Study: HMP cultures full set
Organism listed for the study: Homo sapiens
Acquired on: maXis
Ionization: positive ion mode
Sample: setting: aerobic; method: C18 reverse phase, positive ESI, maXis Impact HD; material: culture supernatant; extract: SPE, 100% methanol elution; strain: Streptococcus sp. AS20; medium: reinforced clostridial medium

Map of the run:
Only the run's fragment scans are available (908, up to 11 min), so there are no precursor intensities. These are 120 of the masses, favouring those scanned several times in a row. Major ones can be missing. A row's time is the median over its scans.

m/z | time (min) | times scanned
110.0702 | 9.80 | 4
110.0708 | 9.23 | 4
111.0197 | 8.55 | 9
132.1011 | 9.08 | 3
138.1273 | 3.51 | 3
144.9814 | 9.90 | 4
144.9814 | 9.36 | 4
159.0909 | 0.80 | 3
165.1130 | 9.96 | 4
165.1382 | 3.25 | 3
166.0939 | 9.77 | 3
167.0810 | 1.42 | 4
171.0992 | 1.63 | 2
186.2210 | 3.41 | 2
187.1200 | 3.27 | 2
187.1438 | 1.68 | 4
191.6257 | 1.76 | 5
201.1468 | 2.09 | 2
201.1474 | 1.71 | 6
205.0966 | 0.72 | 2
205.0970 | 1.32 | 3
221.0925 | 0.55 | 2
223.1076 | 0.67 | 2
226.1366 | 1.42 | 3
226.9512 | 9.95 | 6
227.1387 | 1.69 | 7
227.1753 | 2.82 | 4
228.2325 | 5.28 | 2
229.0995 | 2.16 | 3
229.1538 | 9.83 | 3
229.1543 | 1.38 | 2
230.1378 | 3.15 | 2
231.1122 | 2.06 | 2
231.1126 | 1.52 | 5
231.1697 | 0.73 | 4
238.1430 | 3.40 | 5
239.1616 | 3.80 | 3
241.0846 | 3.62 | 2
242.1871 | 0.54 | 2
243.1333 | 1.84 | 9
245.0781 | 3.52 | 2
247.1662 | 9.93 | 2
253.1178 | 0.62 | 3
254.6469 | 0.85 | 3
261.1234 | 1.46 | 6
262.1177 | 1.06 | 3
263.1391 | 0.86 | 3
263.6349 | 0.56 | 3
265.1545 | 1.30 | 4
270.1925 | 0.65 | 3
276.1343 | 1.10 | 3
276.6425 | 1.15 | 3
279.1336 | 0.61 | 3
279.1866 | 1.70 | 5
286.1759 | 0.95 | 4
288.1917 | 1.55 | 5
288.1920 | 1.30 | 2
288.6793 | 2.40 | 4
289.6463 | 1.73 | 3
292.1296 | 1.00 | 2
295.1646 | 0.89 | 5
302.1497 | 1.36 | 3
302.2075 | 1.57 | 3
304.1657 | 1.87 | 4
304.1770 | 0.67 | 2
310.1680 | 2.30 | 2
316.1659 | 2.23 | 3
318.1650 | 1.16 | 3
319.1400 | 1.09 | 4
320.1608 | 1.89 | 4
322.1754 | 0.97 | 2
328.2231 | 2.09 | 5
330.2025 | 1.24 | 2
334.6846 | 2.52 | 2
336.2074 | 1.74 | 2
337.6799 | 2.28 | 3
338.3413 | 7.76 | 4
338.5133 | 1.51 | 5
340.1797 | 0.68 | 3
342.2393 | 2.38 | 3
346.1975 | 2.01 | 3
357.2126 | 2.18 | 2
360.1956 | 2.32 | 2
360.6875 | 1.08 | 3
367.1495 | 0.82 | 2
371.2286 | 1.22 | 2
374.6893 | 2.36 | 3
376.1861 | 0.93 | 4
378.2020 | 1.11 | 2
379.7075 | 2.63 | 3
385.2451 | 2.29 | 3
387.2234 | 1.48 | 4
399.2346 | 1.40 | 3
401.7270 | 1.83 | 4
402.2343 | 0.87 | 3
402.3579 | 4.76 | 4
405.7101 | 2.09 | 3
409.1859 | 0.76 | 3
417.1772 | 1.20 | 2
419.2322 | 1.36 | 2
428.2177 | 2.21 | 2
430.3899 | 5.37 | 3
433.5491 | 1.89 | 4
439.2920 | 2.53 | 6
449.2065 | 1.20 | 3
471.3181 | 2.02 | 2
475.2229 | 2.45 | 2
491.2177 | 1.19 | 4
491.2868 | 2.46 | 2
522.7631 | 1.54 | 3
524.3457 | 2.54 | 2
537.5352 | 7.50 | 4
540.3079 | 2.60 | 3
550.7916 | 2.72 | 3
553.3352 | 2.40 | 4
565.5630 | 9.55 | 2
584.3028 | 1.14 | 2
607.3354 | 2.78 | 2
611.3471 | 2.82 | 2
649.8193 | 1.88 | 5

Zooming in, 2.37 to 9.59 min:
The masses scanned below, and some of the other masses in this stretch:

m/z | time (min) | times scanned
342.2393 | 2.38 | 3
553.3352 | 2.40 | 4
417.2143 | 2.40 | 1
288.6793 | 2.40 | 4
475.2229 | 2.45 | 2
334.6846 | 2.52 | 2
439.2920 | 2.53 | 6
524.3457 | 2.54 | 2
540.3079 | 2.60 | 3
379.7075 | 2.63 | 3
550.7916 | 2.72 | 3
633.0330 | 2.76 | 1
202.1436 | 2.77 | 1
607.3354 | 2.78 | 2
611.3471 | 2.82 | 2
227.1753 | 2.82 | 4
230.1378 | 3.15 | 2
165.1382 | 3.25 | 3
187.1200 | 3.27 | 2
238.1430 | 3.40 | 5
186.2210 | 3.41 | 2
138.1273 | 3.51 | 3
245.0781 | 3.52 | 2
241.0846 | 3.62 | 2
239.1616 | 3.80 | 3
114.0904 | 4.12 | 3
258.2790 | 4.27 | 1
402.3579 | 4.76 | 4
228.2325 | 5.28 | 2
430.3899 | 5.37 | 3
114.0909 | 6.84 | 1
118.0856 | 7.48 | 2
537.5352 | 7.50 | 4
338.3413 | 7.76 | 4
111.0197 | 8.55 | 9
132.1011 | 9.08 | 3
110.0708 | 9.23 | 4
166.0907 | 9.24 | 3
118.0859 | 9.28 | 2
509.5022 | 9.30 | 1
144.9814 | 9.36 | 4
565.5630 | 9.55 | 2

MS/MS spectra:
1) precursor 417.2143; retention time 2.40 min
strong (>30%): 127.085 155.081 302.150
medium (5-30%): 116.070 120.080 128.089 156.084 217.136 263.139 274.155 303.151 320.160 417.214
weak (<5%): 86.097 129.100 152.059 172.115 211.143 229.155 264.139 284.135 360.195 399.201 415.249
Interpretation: Ion C21H29N4O5+, likely [M+H]+ of C21H28N4O5; structure open. Likely class: Polypeptides.
Peaks:
86.097 C5H12N+
116.070 C5H10NO2+
127.085 C6H11N2O+
155.081 C7H11N2O2+
211.143 C11H19N2O2+
263.139 C14H19N2O3+
264.139 C18H18NO+
417.214 precursor
Possible structures for C21H28N4O5 [M+H]+ (probability):
0.16 NCC(=O)N1CCCC1C(=O)NC(Cc1ccccc1)C(=O)N1CCCC1C(=O)O (in silico)
0.84 not listed

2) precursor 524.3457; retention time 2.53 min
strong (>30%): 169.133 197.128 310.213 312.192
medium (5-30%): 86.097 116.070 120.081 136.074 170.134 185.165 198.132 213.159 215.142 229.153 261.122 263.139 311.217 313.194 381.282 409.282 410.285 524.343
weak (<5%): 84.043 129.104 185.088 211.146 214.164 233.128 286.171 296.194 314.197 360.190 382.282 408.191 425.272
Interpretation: Ion C26H46N5O6+, likely [M+H]+ of C26H45N5O6; structure open. Likely class: Polypeptides.
Peaks:
86.097 C5H12N+
116.070 C5H10NO2+
136.074 C8H10NO+
169.133 C9H17N2O+
197.128 C10H17N2O2+
213.159 C11H21N2O2+
215.142 C15H19O+
229.153 C11H21N2O3+
233.128 C13H17N2O2+
261.122 C14H17N2O3+
263.139 C14H19N2O3+
381.282 C20H37N4O3+
524.343 precursor
Possible structures for C26H45N5O6 [M+H]+ (probability):
0.45 CC(C)CC(NC(=O)C(N)C(C)C)C(=O)N1CCCC1C(=O)NC(C(=O)N1CCCC1C(=O)O)C(C)C
0.05 CCC(C)C(NC(=O)C(N)C(C)C)C(=O)N1CCCC1C(=O)NC(C(=O)N1CCCC1C(=O)O)C(C)C (in silico)
0.50 not listed

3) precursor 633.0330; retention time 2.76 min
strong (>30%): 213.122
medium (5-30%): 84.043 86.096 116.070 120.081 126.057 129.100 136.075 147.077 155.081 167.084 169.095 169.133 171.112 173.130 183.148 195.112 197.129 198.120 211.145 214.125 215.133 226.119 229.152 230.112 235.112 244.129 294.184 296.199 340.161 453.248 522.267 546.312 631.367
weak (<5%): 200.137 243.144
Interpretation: Fragments with one fitting formula: 169.133 C9H17N2O+, 136.075 C8H10NO+, 116.070 C5H10NO2+, 86.096 C5H12N+.

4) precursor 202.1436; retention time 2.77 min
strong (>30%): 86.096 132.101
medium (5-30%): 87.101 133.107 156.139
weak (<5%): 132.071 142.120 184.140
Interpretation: Ion C10H20NO3+, likely [M+H]+ of C10H19NO3; structure open.
Peaks:
86.096 C5H12N+
132.101 C6H14NO2+ (C4H6O lost)

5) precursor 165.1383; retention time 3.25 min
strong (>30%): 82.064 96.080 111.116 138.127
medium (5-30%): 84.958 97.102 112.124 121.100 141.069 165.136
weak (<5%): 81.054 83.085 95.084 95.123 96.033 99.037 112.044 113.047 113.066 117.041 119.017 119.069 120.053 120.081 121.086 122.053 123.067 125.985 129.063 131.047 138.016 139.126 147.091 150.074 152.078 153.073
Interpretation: Ion C10H17N2+, likely [M+H]+ of C10H16N2; structure open.
Peaks:
82.064 C5H8N+ (C5H9N lost)
96.080 C6H10N+ (C4H7N lost)
111.116 C8H15+ (C2H2N2 lost)
121.100 C9H13+ (CH4N2 lost)
138.127 C9H16N+ (HCN lost)
165.136 precursor

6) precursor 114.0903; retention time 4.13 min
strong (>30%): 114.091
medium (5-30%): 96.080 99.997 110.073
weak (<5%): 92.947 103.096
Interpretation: Best ion formula, uncertain: C6H12NO+. A better scan would help confirm this.

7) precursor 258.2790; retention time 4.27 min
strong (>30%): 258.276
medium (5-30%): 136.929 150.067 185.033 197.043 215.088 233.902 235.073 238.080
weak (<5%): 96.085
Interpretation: Best ion formula, uncertain: C16H36NO+.

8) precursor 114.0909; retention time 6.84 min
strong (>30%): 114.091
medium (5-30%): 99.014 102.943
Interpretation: Best ion formula, uncertain: C6H12NO+. A better scan would help confirm this.

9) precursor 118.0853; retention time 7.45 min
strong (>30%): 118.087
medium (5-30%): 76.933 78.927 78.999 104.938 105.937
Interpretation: Best ion formula, uncertain: C5H12NO2+. A better scan would help confirm this.

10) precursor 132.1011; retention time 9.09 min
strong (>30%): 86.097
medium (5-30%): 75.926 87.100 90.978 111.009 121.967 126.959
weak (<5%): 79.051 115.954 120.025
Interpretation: Ion C6H14NO2+, likely [M+H]+ of C6H13NO2; structure open. Likely class: Carboxylic acids and derivatives. A better scan would help confirm this.
Peaks:
86.097 C5H12N+ (CH2O2 lost)
Possible structures for C6H13NO2 [M+H]+ (probability):
0.12 Leucine, CC(C)CC(N)C(=O)O
0.06 Isoleucine, CCC(C)C(N)C(=O)O
0.04 Norleucine, CCCCC(N)C(=O)O
0.78 not listed

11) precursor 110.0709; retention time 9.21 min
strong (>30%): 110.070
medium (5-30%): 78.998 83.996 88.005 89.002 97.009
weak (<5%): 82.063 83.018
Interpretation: Ion C5H8N3+, likely [M+H]+ of C5H7N3; structure open.

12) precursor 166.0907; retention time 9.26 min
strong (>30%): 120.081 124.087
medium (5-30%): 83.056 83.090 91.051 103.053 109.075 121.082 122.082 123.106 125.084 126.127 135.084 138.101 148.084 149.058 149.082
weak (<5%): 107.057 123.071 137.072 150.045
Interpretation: Unassigned.

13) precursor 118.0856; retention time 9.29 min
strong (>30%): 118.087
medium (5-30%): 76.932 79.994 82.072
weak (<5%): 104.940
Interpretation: Best ion formula, uncertain: C5H12NO2+.

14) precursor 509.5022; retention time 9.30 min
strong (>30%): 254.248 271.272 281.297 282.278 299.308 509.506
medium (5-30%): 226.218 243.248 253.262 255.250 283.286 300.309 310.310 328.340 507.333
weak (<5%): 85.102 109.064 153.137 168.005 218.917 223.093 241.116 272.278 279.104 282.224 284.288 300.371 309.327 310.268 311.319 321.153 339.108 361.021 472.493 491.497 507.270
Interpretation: Ranked ion formulas (unconfirmed): C32H65N2O2+, score 0.32.

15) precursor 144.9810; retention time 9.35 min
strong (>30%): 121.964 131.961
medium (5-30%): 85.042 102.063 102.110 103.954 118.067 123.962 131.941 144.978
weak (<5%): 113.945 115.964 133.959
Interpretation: Reads as inorganic or metal-containing ion.

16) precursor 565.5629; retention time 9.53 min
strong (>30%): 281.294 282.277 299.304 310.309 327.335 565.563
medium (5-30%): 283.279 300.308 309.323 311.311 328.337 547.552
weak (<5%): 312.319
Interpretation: [M+H]+ of C36H72N2O2; probably N-[2-(hexadecanoylamino)ethyl]octadecanamide, CCCCCCCCCCCCCCCCCC(=O)NCCNC(=O)CCCCCCCCCCCCCCC or a near isomer.
Peaks:
281.294 C18H37N2+
282.277 C18H36NO+
299.304 C18H39N2O+
309.323 C20H41N2+
310.309 C20H40NO+
327.335 C20H43N2O+
547.552 C36H71N2O+ (H2O lost)
565.563 precursor

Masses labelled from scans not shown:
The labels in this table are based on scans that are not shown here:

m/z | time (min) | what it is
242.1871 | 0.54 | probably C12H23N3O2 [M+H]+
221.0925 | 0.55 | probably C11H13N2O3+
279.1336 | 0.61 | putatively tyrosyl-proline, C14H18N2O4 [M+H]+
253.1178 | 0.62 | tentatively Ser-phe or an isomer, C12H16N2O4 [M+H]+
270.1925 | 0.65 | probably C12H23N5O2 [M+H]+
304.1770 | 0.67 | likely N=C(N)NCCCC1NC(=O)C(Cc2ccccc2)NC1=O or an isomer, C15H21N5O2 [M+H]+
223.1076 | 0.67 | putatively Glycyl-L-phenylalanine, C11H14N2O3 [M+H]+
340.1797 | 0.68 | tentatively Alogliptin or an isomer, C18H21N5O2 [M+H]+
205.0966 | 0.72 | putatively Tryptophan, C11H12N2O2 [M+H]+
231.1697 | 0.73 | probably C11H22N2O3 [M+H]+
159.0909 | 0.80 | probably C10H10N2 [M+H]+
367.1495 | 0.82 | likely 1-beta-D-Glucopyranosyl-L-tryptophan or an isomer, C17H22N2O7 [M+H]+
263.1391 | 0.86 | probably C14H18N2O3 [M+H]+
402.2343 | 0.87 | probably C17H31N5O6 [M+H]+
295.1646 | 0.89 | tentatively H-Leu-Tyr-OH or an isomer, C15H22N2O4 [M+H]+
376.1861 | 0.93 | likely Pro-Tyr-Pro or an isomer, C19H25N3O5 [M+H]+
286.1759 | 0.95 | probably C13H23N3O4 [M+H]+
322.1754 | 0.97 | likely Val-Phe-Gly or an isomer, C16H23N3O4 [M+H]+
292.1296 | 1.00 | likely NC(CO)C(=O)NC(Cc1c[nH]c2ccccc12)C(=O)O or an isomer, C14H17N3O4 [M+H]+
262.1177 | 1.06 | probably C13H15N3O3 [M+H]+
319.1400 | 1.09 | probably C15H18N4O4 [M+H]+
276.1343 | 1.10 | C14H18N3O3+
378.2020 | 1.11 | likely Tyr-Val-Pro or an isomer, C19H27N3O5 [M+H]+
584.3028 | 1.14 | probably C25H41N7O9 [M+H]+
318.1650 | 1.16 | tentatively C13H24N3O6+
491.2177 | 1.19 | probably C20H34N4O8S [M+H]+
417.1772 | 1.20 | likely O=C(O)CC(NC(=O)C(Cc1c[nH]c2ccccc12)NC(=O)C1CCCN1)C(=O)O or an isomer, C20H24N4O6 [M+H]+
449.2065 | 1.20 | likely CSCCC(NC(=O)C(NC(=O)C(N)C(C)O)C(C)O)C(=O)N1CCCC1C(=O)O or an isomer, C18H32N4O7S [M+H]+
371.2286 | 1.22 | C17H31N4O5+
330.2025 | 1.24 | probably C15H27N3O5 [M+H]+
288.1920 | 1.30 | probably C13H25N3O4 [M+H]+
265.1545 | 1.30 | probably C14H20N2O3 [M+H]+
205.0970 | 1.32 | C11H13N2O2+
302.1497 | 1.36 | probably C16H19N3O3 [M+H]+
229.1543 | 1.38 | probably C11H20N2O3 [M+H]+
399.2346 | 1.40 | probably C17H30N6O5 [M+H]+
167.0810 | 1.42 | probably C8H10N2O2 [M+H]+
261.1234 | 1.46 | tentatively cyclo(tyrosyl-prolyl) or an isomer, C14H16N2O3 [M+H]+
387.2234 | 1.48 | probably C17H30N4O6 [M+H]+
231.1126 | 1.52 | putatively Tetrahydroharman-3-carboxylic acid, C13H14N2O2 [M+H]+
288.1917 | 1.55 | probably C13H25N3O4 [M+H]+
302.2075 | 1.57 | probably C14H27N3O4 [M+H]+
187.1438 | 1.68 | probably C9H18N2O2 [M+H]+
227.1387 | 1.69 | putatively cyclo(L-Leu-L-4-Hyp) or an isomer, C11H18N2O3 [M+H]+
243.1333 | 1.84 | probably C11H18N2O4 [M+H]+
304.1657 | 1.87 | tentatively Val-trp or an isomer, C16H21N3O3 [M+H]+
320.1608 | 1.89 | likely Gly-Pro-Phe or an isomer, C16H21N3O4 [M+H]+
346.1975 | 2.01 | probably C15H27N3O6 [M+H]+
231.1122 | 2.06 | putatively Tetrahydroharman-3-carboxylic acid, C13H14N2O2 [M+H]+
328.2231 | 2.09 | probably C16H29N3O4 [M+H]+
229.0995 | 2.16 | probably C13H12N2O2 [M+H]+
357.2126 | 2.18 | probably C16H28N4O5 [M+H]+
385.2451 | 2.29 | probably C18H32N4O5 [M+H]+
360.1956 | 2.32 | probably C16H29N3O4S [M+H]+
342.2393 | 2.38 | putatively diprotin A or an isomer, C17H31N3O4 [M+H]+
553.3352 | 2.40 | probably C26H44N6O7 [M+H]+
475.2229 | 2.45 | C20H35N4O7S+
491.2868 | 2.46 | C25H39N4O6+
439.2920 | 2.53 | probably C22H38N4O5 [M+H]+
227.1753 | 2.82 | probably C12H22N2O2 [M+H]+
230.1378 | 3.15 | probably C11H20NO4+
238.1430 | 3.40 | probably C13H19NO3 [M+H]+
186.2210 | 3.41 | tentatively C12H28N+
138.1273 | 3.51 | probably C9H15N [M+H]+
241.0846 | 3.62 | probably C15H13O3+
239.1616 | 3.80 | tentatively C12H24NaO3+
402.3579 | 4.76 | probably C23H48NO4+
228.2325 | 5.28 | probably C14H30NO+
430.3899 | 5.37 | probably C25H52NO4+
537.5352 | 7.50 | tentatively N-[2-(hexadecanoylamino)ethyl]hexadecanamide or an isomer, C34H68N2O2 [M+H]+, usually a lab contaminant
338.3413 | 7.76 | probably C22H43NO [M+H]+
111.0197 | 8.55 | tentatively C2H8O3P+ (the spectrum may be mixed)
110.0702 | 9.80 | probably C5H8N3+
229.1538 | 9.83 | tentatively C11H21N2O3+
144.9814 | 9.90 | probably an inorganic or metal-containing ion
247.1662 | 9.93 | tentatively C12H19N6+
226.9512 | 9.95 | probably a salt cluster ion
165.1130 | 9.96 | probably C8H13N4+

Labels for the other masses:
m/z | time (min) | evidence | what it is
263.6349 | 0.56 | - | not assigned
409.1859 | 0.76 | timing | probably [2M+H]+ of the molecule that gives 205.0966 (putatively Tryptophan)
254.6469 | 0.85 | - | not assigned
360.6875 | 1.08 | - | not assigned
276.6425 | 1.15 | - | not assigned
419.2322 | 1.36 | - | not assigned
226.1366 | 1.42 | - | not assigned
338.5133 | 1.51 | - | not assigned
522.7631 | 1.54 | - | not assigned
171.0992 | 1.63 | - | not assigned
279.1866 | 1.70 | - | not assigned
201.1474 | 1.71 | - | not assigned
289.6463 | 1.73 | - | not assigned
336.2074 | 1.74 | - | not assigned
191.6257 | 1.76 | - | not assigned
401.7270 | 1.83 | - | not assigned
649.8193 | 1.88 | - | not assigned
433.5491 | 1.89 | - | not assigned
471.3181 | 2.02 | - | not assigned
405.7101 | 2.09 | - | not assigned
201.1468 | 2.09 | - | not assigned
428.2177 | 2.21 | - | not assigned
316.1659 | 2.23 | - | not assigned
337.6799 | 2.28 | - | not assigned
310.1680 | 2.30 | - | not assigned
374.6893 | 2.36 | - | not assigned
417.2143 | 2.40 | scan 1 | probably C21H28N4O5 [M+H]+
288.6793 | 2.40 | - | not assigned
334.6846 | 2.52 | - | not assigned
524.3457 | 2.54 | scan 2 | probably C26H45N5O6 [M+H]+
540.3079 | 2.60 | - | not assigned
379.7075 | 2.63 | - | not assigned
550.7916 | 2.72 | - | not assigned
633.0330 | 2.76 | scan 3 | not assigned
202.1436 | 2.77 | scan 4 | probably C10H19NO3 [M+H]+
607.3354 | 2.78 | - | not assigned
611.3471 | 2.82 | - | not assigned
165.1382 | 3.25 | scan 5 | probably C10H16N2 [M+H]+
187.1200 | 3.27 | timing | probably [M+Na]+ of the molecule that gives 165.1382 (C10H16N2)
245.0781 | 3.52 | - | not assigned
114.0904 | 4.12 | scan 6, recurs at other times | tentatively C6H12NO+ (perhaps background, or a peak's tail)
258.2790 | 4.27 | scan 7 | tentatively C16H36NO+
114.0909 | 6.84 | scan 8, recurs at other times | tentatively C6H12NO+ (perhaps background, or a peak's tail)
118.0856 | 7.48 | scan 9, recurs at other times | tentatively C5H12NO2+ (perhaps background, or a peak's tail)
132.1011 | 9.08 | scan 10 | probably C6H13NO2 [M+H]+
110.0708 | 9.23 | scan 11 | probably C5H7N3 [M+H]+
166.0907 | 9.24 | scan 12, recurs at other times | not assigned (perhaps background, or a peak's tail)
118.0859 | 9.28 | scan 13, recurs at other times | tentatively C5H12NO2+ (perhaps background, or a peak's tail)
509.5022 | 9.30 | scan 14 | not assigned
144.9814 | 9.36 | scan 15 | probably an inorganic or metal-containing ion
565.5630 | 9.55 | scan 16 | likely N-[2-(hexadecanoylamino)ethyl]octadecanamide or an isomer, C36H72N2O2 [M+H]+, usually a lab contaminant
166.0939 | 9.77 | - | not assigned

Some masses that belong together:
- At 0.72 min, 2 masses probably come from one molecule, putatively Tryptophan (C11H12N2O2): 205.0966 [M+H]+ and 409.1859 [2M+H]+.
- At 3.25 min, 2 masses probably come from one molecule, C10H16N2: 165.1382 [M+H]+ and 187.1200 [M+Na]+.